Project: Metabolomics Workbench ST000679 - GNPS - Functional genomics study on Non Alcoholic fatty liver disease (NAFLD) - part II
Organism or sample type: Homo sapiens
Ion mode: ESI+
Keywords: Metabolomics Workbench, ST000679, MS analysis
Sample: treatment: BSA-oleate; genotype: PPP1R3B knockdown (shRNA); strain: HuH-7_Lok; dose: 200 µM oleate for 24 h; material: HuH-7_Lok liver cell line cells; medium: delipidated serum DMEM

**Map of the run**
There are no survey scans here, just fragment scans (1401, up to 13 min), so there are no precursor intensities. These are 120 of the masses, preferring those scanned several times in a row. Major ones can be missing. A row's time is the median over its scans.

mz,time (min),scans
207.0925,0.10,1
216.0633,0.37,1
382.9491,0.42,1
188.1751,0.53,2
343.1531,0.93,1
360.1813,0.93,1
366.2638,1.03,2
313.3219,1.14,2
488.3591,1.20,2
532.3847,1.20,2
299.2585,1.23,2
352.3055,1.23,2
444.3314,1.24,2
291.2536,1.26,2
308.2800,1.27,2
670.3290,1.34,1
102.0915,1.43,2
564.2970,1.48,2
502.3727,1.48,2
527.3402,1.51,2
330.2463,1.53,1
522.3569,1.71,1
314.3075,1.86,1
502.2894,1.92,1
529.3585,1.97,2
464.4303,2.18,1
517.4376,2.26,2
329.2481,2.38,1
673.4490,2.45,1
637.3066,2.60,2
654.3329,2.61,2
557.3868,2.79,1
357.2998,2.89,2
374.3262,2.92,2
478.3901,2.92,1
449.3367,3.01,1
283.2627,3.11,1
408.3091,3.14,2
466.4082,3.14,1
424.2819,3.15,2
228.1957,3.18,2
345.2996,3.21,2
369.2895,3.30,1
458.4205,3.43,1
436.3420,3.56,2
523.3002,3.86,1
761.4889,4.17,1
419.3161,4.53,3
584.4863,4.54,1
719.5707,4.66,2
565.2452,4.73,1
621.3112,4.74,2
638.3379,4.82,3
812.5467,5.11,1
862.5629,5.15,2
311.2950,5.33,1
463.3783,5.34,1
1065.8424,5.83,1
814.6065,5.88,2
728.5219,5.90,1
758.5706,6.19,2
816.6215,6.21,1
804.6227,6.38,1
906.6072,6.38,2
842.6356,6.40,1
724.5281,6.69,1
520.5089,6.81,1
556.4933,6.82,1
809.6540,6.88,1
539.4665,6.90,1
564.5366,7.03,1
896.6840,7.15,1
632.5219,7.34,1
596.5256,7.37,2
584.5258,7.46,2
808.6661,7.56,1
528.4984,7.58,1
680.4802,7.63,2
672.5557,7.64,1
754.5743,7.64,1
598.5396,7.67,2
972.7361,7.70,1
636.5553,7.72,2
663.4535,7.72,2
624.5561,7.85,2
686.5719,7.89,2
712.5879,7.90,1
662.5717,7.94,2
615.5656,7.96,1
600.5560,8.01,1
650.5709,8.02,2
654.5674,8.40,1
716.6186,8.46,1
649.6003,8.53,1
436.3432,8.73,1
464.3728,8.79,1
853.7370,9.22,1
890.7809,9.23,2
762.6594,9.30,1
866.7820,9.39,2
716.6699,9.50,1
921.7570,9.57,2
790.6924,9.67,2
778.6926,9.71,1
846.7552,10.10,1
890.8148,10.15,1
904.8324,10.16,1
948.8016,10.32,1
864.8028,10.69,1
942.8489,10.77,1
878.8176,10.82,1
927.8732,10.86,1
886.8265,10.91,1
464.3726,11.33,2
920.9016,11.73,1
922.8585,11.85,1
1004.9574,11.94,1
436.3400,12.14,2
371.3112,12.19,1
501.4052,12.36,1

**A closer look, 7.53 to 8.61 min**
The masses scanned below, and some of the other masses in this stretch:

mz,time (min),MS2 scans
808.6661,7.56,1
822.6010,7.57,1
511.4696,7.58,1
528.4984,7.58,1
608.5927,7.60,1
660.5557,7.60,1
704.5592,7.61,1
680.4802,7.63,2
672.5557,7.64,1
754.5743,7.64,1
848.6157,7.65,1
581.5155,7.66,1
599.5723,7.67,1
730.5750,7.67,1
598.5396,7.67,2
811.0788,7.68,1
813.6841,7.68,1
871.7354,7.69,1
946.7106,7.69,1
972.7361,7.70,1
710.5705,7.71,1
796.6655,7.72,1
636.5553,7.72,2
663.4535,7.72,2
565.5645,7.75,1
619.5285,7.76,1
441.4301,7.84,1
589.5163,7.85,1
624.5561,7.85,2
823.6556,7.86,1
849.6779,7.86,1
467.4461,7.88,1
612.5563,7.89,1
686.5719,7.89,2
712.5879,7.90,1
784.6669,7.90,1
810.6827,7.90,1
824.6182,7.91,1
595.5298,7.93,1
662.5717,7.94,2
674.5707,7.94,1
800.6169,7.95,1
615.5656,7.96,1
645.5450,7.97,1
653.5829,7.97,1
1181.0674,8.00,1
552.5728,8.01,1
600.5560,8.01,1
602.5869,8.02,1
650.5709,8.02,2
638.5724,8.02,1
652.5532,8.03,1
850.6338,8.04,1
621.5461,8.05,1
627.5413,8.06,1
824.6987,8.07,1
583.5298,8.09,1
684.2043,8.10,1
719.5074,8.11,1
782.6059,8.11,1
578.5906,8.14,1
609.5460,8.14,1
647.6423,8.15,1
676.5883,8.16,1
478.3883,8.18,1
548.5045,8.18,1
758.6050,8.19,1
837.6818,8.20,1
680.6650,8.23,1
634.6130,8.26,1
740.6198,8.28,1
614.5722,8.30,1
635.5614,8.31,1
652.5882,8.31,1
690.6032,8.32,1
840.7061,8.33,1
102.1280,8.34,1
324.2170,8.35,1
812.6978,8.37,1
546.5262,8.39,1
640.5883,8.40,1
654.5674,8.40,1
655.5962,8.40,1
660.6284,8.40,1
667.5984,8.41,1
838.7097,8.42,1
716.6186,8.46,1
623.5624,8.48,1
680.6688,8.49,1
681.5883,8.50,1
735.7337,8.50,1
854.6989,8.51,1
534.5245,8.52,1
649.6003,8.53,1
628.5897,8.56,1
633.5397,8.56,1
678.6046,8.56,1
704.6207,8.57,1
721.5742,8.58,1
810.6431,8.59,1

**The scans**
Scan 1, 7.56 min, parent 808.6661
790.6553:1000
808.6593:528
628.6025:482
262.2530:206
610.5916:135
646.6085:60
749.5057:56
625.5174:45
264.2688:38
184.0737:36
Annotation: Neutral losses: H2O to 790.6553, C6H12O6 to 628.6025. No formula scored well. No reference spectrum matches.

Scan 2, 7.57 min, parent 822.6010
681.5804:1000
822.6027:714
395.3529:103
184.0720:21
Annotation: The ion is C47H85NO8P+.

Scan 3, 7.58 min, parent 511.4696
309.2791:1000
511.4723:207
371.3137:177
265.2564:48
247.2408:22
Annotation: Tentative formulas, best first: C32H63O4+ 0.42. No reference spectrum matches.

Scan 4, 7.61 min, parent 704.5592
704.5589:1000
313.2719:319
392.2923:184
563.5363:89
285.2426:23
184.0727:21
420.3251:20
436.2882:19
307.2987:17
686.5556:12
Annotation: The ion is C39H79NO7P+.

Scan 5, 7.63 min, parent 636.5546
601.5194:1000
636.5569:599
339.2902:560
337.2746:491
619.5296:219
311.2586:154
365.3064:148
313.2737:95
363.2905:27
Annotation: Fragments are those of a diacylglycerol. Mass fits DG 18:1_18:2, C39H70O5, as [M+NH4]+.
Fragment ions: 636.5569 = C39H74NO5+ (precursor) | 619.5296 = C39H71O5+ loss of NH3 | 601.5194 = C39H69O4+ loss of H2O + NH3 | 365.3064 = C23H41O3+ | 339.2902 = C21H39O3+ | 337.2746 = C21H37O3+ | 313.2737 = C19H37O3+ | 311.2586 = C19H35O3+

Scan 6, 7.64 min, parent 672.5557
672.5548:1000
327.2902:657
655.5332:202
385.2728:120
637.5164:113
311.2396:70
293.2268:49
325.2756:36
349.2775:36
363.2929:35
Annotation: The fragments point to diacylglycerol: DG 17:0_22:6, C42H70O5, [M+NH4]+.
Fragment ions: 672.5548 = C42H74NO5+ (precursor) | 655.5332 = C42H71O5+ loss of NH3 | 637.5164 = C42H69O4+ loss of H2O + NH3 | 385.2728 = C25H37O3+ | 327.2902 = C20H39O3+ | 325.2756 = C20H37O3+ | 293.2268 = C22H29+

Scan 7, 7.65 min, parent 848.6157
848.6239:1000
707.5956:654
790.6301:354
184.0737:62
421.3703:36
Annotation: Precursor ion composition C49H87NO8P+; no structure assigned.
Fragment ions: 848.6239 = C49H87NO8P+ (precursor) | 184.0737 = C5H15NO4P+

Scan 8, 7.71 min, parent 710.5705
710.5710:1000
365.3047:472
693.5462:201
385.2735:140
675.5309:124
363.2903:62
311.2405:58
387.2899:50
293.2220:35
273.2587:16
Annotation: Fragments are those of a diacylglycerol. Mass fits DG 42:8, C45H72O5, as [M+NH4]+.
Fragment ions: 710.5710 = C45H76NO5+ (precursor) | 693.5462 = C45H73O5+ loss of NH3 | 387.2899 = C25H39O3+ | 385.2735 = C25H37O3+ | 365.3047 = C23H41O3+ | 363.2903 = C23H39O3+

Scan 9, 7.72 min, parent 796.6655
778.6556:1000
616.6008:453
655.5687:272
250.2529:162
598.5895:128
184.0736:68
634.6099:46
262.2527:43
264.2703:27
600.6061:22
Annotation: Ion C47H90NO8+, likely [M+H]+ of C47H89NO8; structure open.
Fragment ions: 778.6556 = C47H88NO7+ loss of H2O | 634.6099 = C41H80NO3+ loss of C6H10O5 | 616.6008 = C41H78NO2+ loss of C6H12O6 | 262.2527 = C18H32N+ | 250.2529 = C17H32N+

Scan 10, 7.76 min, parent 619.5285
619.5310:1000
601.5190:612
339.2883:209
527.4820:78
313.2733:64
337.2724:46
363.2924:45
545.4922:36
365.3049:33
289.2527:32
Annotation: Appears at about the same time as scan 5, and together they fit one molecule, C39H70O5, as [M+NH4]+ there and [M+H]+ here. The ion is then C39H71O5+.
Fragment ions: 619.5310 = C39H71O5+ (precursor) | 601.5190 = C39H69O4+ loss of H2O | 545.4922 = C36H65O3+ loss of C3H6O2 | 527.4820 = C36H63O2+ loss of C3H8O3 | 365.3049 = C23H41O3+ | 339.2883 = C21H39O3+ | 337.2724 = C21H37O3+ | 313.2733 = C19H37O3+ | 289.2527 = C20H33O+

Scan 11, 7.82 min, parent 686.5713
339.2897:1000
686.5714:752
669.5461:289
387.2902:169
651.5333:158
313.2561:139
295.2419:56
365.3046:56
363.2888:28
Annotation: Fragments are those of a diacylglycerol. Mass fits DG 18:1_22:5, C43H72O5, as [M+NH4]+.
Fragment ions: 686.5714 = C43H76NO5+ (precursor) | 669.5461 = C43H73O5+ loss of NH3 | 651.5333 = C43H71O4+ loss of H2O + NH3 | 387.2902 = C25H39O3+ | 365.3046 = C23H41O3+ | 339.2897 = C21H39O3+ | 295.2419 = C22H31+

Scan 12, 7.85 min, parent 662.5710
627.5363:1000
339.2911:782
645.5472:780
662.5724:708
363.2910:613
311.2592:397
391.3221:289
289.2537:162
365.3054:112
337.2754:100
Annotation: Lipid: DG 38:4 (C41H72O5, [M+NH4]+).
Fragment ions: 662.5724 = C41H76NO5+ (precursor) | 645.5472 = C41H73O5+ loss of NH3 | 627.5363 = C41H71O4+ loss of H2O + NH3 | 391.3221 = C25H43O3+ | 365.3054 = C23H41O3+ | 363.2910 = C23H39O3+ | 339.2911 = C21H39O3+ | 337.2754 = C21H37O3+ | 311.2592 = C19H35O3+ | 289.2537 = C20H33O+

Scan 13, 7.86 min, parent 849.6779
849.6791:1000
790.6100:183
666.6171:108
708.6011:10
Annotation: Lipid SM 43:2;O2 (C48H95N2O6P, [M+Na]+); chains and positions are not fixed.
Fragment ions: 849.6791 = C48H95N2NaO6P+ (precursor) | 790.6100 = C45H86NNaO6P+ loss of C3H9N | 708.6011 = C41H84NNaO4P+ loss of C7H11NO2

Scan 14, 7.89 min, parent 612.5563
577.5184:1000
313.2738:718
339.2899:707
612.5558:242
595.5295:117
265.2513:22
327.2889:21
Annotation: [M+NH4]+ of DG 16:0_18:1, C37H70O5 (rule-based lipid annotation).
Fragment ions: 612.5558 = C37H74NO5+ (precursor) | 595.5295 = C37H71O5+ loss of NH3 | 577.5184 = C37H69O4+ loss of H2O + NH3 | 339.2899 = C21H39O3+ | 313.2738 = C19H37O3+

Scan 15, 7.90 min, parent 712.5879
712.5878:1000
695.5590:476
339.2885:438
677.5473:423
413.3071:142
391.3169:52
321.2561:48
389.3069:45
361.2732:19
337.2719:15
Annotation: Fragments are those of a diacylglycerol. Mass fits DG 18:1_24:6, C45H74O5, as [M+NH4]+.
Fragment ions: 712.5878 = C45H78NO5+ (precursor) | 695.5590 = C45H75O5+ loss of NH3 | 677.5473 = C45H73O4+ loss of H2O + NH3 | 413.3071 = C27H41O3+ | 389.3069 = C25H41O3+ | 361.2732 = C23H37O3+ | 339.2885 = C21H39O3+ | 321.2561 = C24H33+

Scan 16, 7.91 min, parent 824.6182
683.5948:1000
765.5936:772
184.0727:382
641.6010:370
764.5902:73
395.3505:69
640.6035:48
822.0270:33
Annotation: The ion is C47H87NO8P+.
Fragment ions: 683.5948 = C45H79O4+ loss of C2H8NO4P | 641.6010 = C40H82O3P+ loss of C7H5NO5 | 640.6035 = C43H78NO2+ loss of C4H9O6P | 395.3505 = C25H47O3+ | 184.0727 = C5H15NO4P+

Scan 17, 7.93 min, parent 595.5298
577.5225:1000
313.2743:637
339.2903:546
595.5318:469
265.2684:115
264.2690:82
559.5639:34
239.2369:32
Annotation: Comes out with scan 14, and together they fit one molecule, C37H70O5, as [M+NH4]+ there and [M+H]+ here. The ion is then C37H71O5+.
Fragment ions: 595.5318 = C37H71O5+ (precursor) | 577.5225 = C37H69O4+ loss of H2O | 339.2903 = C21H39O3+ | 313.2743 = C19H37O3+

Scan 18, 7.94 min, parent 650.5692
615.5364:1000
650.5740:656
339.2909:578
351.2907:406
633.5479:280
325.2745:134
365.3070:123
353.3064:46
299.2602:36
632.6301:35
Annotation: Lipid: DG 18:1_19:2 (C40H72O5, [M+NH4]+).
Fragment ions: 650.5740 = C40H76NO5+ (precursor) | 633.5479 = C40H73O5+ loss of NH3 | 615.5364 = C40H71O4+ loss of H2O + NH3 | 365.3070 = C23H41O3+ | 353.3064 = C22H41O3+ | 351.2907 = C22H39O3+ | 339.2909 = C21H39O3+ | 325.2745 = C20H37O3+

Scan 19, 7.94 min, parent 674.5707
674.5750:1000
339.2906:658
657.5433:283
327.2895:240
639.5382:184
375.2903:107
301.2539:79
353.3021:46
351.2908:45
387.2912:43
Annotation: Lipid: DG 39:5 (C42H72O5, [M+NH4]+).
Fragment ions: 674.5750 = C42H76NO5+ (precursor) | 657.5433 = C42H73O5+ loss of NH3 | 639.5382 = C42H71O4+ loss of H2O + NH3 | 387.2912 = C25H39O3+ | 375.2903 = C24H39O3+ | 351.2908 = C22H39O3+ | 339.2906 = C21H39O3+ | 327.2895 = C20H39O3+ | 301.2539 = C21H33O+

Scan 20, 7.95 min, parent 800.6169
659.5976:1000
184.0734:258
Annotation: The ion is C45H87NO8P+.
Fragment ions: 659.5976 = C43H79O4+ loss of C2H8NO4P | 184.0734 = C5H15NO4P+

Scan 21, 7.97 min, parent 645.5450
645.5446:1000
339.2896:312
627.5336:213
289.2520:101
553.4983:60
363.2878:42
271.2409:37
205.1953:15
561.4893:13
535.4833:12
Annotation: Appears at about the same time as scan 12, and together they fit one molecule, C41H72O5, as [M+NH4]+ there and [M+H]+ here. The ion is then C41H73O5+.
Fragment ions: 645.5446 = C41H73O5+ (precursor) | 627.5336 = C41H71O4+ loss of H2O | 561.4893 = C36H65O4+ loss of C5H8O | 553.4983 = C38H65O2+ loss of C3H8O3 | 363.2878 = C23H39O3+ | 339.2896 = C21H39O3+ | 289.2520 = C20H33O+ | 271.2409 = C20H31+ | 205.1953 = C15H25+

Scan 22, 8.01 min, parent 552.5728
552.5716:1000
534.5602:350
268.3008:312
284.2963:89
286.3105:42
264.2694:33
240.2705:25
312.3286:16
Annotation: Ion C36H74NO2+, likely [M+H]+ of C36H73NO2; structure open.
Fragment ions: 552.5716 = C36H74NO2+ (precursor) | 534.5602 = C36H72NO+ loss of H2O | 286.3105 = C18H40NO+ | 284.2963 = C18H38NO+ | 268.3008 = C18H38N+ | 264.2694 = C18H34N+

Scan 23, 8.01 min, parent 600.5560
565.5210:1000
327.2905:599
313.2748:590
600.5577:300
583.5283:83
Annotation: diacylglycerol; DG 16:0_17:0; C36H70O5; [M+NH4]+.
Fragment ions: 600.5577 = C36H74NO5+ (precursor) | 583.5283 = C36H71O5+ loss of NH3 | 565.5210 = C36H69O4+ loss of H2O + NH3 | 327.2905 = C20H39O3+ | 313.2748 = C19H37O3+

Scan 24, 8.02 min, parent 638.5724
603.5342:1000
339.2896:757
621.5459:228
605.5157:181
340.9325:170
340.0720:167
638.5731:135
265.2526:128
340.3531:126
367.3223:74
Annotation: [M+NH4]+ of DG 18:1_18:1, C39H72O5 (rule-based lipid annotation).
Fragment ions: 638.5731 = C39H76NO5+ (precursor) | 621.5459 = C39H73O5+ loss of NH3 | 603.5342 = C39H71O4+ loss of H2O + NH3 | 367.3223 = C23H43O3+ | 339.2896 = C21H39O3+ | 265.2526 = C18H33O+

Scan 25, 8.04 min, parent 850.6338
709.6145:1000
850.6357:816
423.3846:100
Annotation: The ion is C49H89NO8P+. Likely class: Glycerophospholipids.
Fragment ions: 850.6357 = C49H89NO8P+ (precursor) | 709.6145 = C47H81O4+ loss of C2H8NO4P | 423.3846 = C27H51O3+

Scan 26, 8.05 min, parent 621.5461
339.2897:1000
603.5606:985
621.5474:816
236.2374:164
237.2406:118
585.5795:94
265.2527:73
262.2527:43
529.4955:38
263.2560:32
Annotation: Elutes with scan 24, and together they fit one molecule, C39H72O5, as [M+NH4]+ there and [M+H]+ here. So this ion is probably C39H73O5+.

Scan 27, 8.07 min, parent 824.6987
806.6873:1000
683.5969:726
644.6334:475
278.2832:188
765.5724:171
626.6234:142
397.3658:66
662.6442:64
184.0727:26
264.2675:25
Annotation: Ion C49H94NO8+, likely [M+H]+ of C49H93NO8; structure open.
Fragment ions: 806.6873 = C49H92NO7+ loss of H2O | 662.6442 = C43H84NO3+ loss of C6H10O5 | 644.6334 = C43H82NO2+ loss of C6H12O6 | 626.6234 = C43H80NO+ loss of C6H14O7 | 397.3658 = C25H49O3+ | 278.2832 = C19H36N+

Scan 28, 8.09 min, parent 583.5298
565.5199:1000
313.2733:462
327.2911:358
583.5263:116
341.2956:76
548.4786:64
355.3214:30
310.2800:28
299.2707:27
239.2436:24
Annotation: Elutes with scan 23, and the two masses fit one molecule, C36H70O5, as [M+NH4]+ there and [M+H]+ here. So this ion is probably C36H71O5+.
Fragment ions: 583.5263 = C36H71O5+ (precursor) | 565.5199 = C36H69O4+ loss of H2O | 327.2911 = C20H39O3+ | 313.2733 = C19H37O3+

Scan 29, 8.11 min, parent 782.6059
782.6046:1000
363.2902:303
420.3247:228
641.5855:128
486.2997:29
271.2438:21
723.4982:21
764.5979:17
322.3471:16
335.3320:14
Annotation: A weak lead: PE O-40:4, C45H84NO7P, [M+H]+.
Fragment ions: 782.6046 = C45H85NO7P+ (precursor) | 764.5979 = C45H83NO6P+ loss of H2O | 641.5855 = C43H77O3+ loss of C2H8NO4P | 486.2997 = C25H45NO6P+ | 363.2902 = C23H39O3+ | 335.3320 = C23H43O+ | 322.3471 = C22H44N+ | 271.2438 = C20H31+

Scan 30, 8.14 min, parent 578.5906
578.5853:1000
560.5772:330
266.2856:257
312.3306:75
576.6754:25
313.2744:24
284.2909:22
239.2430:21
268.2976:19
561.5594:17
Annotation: Tentative formulas, best first: C38H76NO2+ 0.85. Under C38H76NO2+: peaks explained: 561.5594 C38H73O2+, 560.5772 C38H74NO+, 266.2856 C18H36N+. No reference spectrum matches.

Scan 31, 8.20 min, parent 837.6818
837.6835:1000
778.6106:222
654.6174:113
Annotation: Lipid SM 42:1;O2 (C47H95N2O6P, [M+Na]+); chains and positions are not fixed.
Fragment ions: 837.6835 = C47H95N2NaO6P+ (precursor) | 778.6106 = C44H86NNaO6P+ loss of C3H9N

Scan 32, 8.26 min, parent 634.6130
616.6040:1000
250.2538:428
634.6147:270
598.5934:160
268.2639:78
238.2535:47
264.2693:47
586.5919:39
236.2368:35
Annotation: Ion C41H80NO3+, likely [M+H]+ of C41H79NO3; structure open.
Fragment ions: 634.6147 = C41H80NO3+ (precursor) | 616.6040 = C41H78NO2+ loss of H2O | 598.5934 = C41H76NO+ loss of 2 H2O | 268.2639 = C17H34NO+ | 264.2693 = C18H34N+ | 250.2538 = C17H32N+ | 238.2535 = C16H32N+

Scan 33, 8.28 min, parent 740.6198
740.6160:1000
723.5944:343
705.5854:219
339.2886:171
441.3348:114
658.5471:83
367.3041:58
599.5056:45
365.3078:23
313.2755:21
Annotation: DG 18:1_26:6, C47H78O5, [M+NH4]+; diacylglycerol by its class-specific fragments. Chain lengths come from the fragments; sn-positions and double-bond positions are open.
Fragment ions: 740.6160 = C47H82NO5+ (precursor) | 723.5944 = C47H79O5+ loss of NH3 | 705.5854 = C47H77O4+ loss of H2O + NH3 | 599.5056 = C39H67O4+ loss of C8H15NO | 441.3348 = C29H45O3+ | 339.2886 = C21H39O3+ | 313.2755 = C19H37O3+

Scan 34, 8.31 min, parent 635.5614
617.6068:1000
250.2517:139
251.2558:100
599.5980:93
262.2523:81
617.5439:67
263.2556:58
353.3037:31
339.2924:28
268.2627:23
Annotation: The ion is C40H75O5+. Another ion of the same compound would help confirm this. Some main peaks are unassigned, so the spectrum may be mixed.

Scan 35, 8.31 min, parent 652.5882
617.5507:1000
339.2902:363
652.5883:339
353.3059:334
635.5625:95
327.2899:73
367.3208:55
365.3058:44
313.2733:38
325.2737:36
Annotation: DG 18:1_19:1, C40H74O5, [M+NH4]+; diacylglycerol by its class-specific fragments. Chain lengths come from the fragments; sn-positions and double-bond positions are open.
Fragment ions: 652.5883 = C40H78NO5+ (precursor) | 635.5625 = C40H75O5+ loss of NH3 | 617.5507 = C40H73O4+ loss of H2O + NH3 | 367.3208 = C23H43O3+ | 365.3058 = C23H41O3+ | 353.3059 = C22H41O3+ | 339.2902 = C21H39O3+ | 327.2899 = C20H39O3+

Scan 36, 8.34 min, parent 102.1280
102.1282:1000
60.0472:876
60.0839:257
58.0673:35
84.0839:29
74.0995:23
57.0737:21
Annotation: Tentative composition C6H16N+.

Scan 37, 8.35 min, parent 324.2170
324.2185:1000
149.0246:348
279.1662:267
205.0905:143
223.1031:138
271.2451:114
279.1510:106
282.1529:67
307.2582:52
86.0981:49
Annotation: Tentative composition C18H30NO4+. The call may need more than this one scan.

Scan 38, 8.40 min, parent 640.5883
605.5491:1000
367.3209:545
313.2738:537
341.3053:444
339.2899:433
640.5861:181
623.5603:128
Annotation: Level 3: DG 36:1 | C39H74O5 | [M+NH4]+.
Fragment ions: 640.5861 = C39H78NO5+ (precursor) | 623.5603 = C39H75O5+ loss of NH3 | 605.5491 = C39H73O4+ loss of H2O + NH3 | 367.3209 = C23H43O3+ | 341.3053 = C21H41O3+ | 339.2899 = C21H39O3+ | 313.2738 = C19H37O3+

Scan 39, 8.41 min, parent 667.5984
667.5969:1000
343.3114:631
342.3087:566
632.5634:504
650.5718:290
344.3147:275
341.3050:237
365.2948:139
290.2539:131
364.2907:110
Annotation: Neutral losses: NH3 to 650.5718, H2O + NH3 to 632.5634. No formula scored well. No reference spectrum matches.

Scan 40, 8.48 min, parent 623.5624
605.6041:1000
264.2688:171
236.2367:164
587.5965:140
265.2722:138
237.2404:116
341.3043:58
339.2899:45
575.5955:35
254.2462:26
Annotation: Elutes with scan 38, and together they fit one molecule, C39H74O5, as [M+NH4]+ there and [M+H]+ here. So this ion is probably C39H75O5+.

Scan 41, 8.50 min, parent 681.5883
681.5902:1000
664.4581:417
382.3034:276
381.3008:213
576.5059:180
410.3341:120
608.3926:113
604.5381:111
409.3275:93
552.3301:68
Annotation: Tentative composition C41H78NO6+. What was isolated is the M+1 isotope of that ion.

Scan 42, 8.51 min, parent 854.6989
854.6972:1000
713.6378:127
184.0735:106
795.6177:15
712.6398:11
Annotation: Ion C50H97NO7P+, likely [M+H]+ of C50H96NO7P; structure open. Likely class: Glycerophospholipids.
Fragment ions: 854.6972 = C50H97NO7P+ (precursor) | 712.6398 = C43H87NO4P+ loss of C7H10O3 | 184.0735 = C5H15NO4P+

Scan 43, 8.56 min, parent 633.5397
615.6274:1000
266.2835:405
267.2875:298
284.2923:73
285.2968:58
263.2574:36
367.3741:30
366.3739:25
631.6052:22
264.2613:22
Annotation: The ion is C38H74NaO5+. Another ion of the same compound would help confirm this.

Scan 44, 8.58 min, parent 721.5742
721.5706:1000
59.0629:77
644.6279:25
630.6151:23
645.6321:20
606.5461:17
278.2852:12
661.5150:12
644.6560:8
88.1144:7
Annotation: The ion is C45H78NaO5+. Another ion of the same compound would help confirm this.

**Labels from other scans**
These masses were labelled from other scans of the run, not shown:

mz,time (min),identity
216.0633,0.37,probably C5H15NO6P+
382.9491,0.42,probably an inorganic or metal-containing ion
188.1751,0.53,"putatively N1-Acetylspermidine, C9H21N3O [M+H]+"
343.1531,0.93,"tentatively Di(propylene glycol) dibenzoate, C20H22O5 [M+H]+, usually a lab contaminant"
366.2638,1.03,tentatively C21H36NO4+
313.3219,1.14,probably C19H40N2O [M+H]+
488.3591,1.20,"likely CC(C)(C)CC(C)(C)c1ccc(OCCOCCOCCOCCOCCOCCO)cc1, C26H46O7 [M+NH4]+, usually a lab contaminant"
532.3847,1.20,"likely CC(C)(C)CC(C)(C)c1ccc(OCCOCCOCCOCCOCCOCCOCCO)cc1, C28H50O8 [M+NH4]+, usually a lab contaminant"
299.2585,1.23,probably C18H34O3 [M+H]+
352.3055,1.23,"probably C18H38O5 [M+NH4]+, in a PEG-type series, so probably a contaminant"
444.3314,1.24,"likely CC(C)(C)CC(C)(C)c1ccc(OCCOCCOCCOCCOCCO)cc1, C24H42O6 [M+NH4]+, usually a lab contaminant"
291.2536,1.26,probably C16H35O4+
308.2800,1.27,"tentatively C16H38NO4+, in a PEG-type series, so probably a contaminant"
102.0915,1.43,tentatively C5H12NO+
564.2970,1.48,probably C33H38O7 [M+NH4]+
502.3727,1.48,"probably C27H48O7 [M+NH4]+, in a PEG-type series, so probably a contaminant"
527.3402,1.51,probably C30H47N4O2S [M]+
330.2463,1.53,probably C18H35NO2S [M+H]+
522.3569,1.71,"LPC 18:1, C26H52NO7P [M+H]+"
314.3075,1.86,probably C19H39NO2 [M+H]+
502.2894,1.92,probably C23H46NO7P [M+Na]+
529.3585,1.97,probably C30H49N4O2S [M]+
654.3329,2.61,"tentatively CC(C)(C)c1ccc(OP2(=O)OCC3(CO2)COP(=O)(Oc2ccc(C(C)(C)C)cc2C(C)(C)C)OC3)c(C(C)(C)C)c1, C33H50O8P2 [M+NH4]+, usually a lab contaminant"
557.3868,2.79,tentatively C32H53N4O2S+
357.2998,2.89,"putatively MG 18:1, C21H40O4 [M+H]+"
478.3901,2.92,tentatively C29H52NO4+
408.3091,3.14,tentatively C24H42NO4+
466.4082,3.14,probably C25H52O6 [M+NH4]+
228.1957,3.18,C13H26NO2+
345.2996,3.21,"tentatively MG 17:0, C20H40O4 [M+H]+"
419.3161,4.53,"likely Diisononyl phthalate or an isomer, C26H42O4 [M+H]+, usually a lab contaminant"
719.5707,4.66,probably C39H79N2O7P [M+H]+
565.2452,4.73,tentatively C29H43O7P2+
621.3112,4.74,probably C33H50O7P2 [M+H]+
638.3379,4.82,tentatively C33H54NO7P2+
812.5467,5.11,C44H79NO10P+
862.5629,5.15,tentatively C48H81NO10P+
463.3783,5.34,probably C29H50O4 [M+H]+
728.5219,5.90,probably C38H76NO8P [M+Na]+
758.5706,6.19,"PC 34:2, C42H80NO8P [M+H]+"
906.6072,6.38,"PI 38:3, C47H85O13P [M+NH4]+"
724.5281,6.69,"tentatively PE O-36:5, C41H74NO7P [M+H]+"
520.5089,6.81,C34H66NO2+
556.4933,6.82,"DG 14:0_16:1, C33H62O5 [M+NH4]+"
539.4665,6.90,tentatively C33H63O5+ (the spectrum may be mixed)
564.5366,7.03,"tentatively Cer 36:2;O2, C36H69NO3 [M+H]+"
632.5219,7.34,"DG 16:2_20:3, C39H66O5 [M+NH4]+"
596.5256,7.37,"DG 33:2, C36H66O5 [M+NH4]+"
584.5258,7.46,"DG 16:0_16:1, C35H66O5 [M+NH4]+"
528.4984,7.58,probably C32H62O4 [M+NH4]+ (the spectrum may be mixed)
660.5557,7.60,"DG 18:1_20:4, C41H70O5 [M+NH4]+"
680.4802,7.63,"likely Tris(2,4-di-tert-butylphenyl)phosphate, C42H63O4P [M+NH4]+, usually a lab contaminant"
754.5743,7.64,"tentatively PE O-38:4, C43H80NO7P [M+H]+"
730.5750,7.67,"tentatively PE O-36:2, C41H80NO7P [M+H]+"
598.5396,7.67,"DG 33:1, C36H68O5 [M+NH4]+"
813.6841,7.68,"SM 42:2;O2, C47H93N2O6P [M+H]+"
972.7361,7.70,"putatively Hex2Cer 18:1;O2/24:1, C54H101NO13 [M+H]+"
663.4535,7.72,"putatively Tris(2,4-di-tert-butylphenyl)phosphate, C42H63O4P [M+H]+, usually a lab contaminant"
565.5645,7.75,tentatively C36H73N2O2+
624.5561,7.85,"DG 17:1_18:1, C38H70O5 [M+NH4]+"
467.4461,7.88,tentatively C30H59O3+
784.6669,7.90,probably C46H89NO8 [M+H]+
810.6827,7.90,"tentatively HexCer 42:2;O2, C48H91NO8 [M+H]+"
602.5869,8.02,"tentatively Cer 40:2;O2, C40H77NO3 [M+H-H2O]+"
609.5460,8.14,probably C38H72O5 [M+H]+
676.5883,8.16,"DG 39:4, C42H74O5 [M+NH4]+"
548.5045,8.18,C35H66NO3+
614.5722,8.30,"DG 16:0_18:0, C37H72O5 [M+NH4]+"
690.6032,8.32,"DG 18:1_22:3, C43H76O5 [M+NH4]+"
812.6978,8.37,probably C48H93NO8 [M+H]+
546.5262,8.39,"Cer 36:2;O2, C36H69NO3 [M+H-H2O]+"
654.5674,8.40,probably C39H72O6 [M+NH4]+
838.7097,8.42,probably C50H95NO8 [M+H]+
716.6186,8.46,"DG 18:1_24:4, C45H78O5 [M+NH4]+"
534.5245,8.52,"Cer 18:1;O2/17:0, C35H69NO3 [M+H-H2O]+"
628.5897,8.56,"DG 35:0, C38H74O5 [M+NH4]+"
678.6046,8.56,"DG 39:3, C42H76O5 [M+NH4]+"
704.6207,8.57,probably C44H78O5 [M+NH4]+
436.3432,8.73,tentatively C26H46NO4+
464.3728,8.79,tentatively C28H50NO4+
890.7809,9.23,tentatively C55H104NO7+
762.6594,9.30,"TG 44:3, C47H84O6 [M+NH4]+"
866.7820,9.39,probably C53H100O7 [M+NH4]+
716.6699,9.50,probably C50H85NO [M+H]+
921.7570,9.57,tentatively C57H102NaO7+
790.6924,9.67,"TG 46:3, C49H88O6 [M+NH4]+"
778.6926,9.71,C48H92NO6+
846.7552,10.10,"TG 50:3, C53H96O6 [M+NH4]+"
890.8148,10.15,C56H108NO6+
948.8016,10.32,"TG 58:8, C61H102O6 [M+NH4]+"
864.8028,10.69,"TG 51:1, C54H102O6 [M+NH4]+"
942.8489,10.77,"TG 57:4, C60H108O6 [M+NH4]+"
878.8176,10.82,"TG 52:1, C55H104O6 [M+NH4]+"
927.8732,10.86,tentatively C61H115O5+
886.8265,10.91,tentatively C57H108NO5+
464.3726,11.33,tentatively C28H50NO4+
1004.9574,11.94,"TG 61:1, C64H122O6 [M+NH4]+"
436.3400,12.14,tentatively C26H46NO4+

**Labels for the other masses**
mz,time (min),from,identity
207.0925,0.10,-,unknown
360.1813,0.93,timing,"probably [M+NH4]+ of the molecule that gives 343.1531 (tentatively Di(propylene glycol) dibenzoate), usually a lab contaminant"
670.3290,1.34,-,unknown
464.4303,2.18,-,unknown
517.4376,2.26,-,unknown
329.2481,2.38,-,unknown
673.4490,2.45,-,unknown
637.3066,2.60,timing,"probably [M+H]+ of the molecule that gives 654.3329 (C33H50O8P2), usually a lab contaminant"
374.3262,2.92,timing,probably [M+NH4]+ of the molecule that gives 357.2998 (putatively MG 18:1)
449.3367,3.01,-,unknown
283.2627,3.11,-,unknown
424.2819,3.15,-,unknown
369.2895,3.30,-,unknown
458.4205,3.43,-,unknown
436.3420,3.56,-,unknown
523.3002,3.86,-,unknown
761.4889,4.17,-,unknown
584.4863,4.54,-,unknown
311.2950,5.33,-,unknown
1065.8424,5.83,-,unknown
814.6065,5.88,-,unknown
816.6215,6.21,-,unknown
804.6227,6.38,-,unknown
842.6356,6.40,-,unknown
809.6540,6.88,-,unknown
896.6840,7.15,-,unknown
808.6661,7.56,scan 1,unknown
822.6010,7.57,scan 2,probably C47H85NO8P+
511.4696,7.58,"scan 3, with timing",probably [M+H]+ of the molecule that gives 528.4984 (C32H62O4)
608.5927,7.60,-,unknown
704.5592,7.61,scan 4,probably C39H79NO7P+
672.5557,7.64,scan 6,"DG 17:0_22:6, C42H70O5 [M+NH4]+"
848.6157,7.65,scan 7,C49H87NO8P+
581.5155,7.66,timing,probably [M+H]+ of the molecule that gives 598.5396 (DG 33:1)
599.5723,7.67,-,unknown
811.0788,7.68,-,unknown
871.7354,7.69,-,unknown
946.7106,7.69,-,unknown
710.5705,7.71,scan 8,"DG 42:8, C45H72O5 [M+NH4]+"
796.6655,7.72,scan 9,probably C47H89NO8 [M+H]+
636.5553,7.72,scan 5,"DG 18:1_18:2, C39H70O5 [M+NH4]+"
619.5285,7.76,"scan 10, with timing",probably [M+H]+ of the molecule that gives 636.5553 (DG 18:1_18:2)
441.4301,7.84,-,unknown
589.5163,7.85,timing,probably [M+H-H2O]+ of the molecule that gives 624.5561 (DG 17:1_18:1)
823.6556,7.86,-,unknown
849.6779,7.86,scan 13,"SM 43:2;O2, C48H95N2O6P [M+Na]+"
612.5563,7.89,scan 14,"DG 16:0_18:1, C37H70O5 [M+NH4]+"
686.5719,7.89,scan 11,"DG 18:1_22:5, C43H72O5 [M+NH4]+"
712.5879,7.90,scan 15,"DG 18:1_24:6, C45H74O5 [M+NH4]+"
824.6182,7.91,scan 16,C47H87NO8P+
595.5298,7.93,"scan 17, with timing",probably [M+H]+ of the molecule that gives 612.5563 (DG 16:0_18:1)
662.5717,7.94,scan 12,"DG 38:4, C41H72O5 [M+NH4]+"
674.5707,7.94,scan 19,"DG 39:5, C42H72O5 [M+NH4]+"
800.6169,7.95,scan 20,C45H87NO8P+
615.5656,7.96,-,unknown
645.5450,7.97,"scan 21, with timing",probably [M+H]+ of the molecule that gives 662.5717 (DG 38:4)
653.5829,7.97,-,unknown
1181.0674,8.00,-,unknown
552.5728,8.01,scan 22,probably C36H73NO2 [M+H]+
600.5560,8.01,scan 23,"DG 16:0_17:0, C36H70O5 [M+NH4]+"
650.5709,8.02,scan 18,"DG 18:1_19:2, C40H72O5 [M+NH4]+"
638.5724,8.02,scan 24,"DG 18:1_18:1, C39H72O5 [M+NH4]+"
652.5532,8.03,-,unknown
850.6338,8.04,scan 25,C49H89NO8P+
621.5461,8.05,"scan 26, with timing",probably [M+H]+ of the molecule that gives 638.5724 (DG 18:1_18:1)
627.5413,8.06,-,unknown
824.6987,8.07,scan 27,probably C49H93NO8 [M+H]+
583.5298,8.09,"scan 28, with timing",probably [M+H]+ of the molecule that gives 600.5560 (DG 16:0_17:0)
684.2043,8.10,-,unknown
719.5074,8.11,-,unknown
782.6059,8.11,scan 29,"tentatively PE O-40:4, C45H84NO7P [M+H]+"
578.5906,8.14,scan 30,unknown
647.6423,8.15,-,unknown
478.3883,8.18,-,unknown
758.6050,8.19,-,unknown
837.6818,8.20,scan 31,"SM 42:1;O2, C47H95N2O6P [M+Na]+"
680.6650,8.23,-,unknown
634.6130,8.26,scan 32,probably C41H79NO3 [M+H]+
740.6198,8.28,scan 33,"DG 18:1_26:6, C47H78O5 [M+NH4]+"
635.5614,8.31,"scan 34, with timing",probably [M+H]+ of the molecule that gives 652.5882 (DG 18:1_19:1)
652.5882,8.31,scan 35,"DG 18:1_19:1, C40H74O5 [M+NH4]+"
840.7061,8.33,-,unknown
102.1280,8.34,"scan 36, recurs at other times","tentatively C6H16N+ (perhaps background, or a peak's tail)"
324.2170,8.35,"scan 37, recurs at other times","tentatively C18H30NO4+ (perhaps background, or a peak's tail)"
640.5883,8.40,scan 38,"DG 36:1, C39H74O5 [M+NH4]+"
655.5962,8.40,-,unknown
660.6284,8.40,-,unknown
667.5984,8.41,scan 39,unknown
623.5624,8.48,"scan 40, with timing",probably [M+H]+ of the molecule that gives 640.5883 (DG 36:1)
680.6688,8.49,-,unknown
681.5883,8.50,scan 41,perhaps an isotope peak of C41H78NO6+
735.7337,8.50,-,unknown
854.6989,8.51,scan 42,probably C50H96NO7P [M+H]+
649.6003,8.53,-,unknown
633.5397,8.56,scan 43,probably C38H74NaO5+
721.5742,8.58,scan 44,probably C45H78NaO5+
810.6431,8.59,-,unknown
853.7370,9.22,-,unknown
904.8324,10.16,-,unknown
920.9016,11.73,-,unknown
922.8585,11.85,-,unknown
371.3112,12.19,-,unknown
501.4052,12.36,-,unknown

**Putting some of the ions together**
- At 0.93 min, 2 masses probably come from one molecule, tentatively Di(propylene glycol) dibenzoate (C20H22O5), usually a lab contaminant: 343.1531 [M+H]+ and 360.1813 [M+NH4]+.
- At 2.61 min, 2 masses probably come from one molecule, tentatively CC(C)(C)c1ccc(OP2(=O)OCC3(CO2)COP(=O)(Oc2ccc(C(C)(C)C)cc2C(C)(C)C)OC3)c(C(C)(C)C)c1 (C33H50O8P2), usually a lab contaminant: 654.3329 [M+NH4]+ and 637.3066 [M+H]+.
- At 2.89 min, 2 masses probably come from one molecule, putatively MG 18:1 (C21H40O4): 357.2998 [M+H]+ and 374.3262 [M+NH4]+.
- At 7.58 min, 2 masses probably come from one molecule, C32H62O4: 528.4984 [M+NH4]+ and 511.4696 [M+H]+.
- At 7.67 min, 2 masses probably come from one molecule, DG 33:1 (C36H68O5): 598.5396 [M+NH4]+ and 581.5155 [M+H]+.
- At 7.72 min, 2 masses probably come from one molecule, DG 18:1_18:2 (C39H70O5): 636.5553 [M+NH4]+ and 619.5285 [M+H]+.
- At 7.85 min, 2 masses probably come from one molecule, DG 17:1_18:1 (C38H70O5): 624.5561 [M+NH4]+ and 589.5163 [M+H-H2O]+.
- At 7.89 min, 2 masses probably come from one molecule, DG 16:0_18:1 (C37H70O5): 612.5563 [M+NH4]+ and 595.5298 [M+H]+.
- At 7.94 min, 2 masses probably come from one molecule, DG 38:4 (C41H72O5): 662.5717 [M+NH4]+ and 645.5450 [M+H]+.
- At 8.01 min, 2 masses probably come from one molecule, DG 16:0_17:0 (C36H70O5): 600.5560 [M+NH4]+ and 583.5298 [M+H]+.
- At 8.02 min, 2 masses probably come from one molecule, DG 18:1_18:1 (C39H72O5): 638.5724 [M+NH4]+ and 621.5461 [M+H]+.
- At 8.31 min, 2 masses probably come from one molecule, DG 18:1_19:1 (C40H74O5): 652.5882 [M+NH4]+ and 635.5614 [M+H]+.
- At 8.40 min, 2 masses probably come from one molecule, DG 36:1 (C39H74O5): 640.5883 [M+NH4]+ and 623.5624 [M+H]+.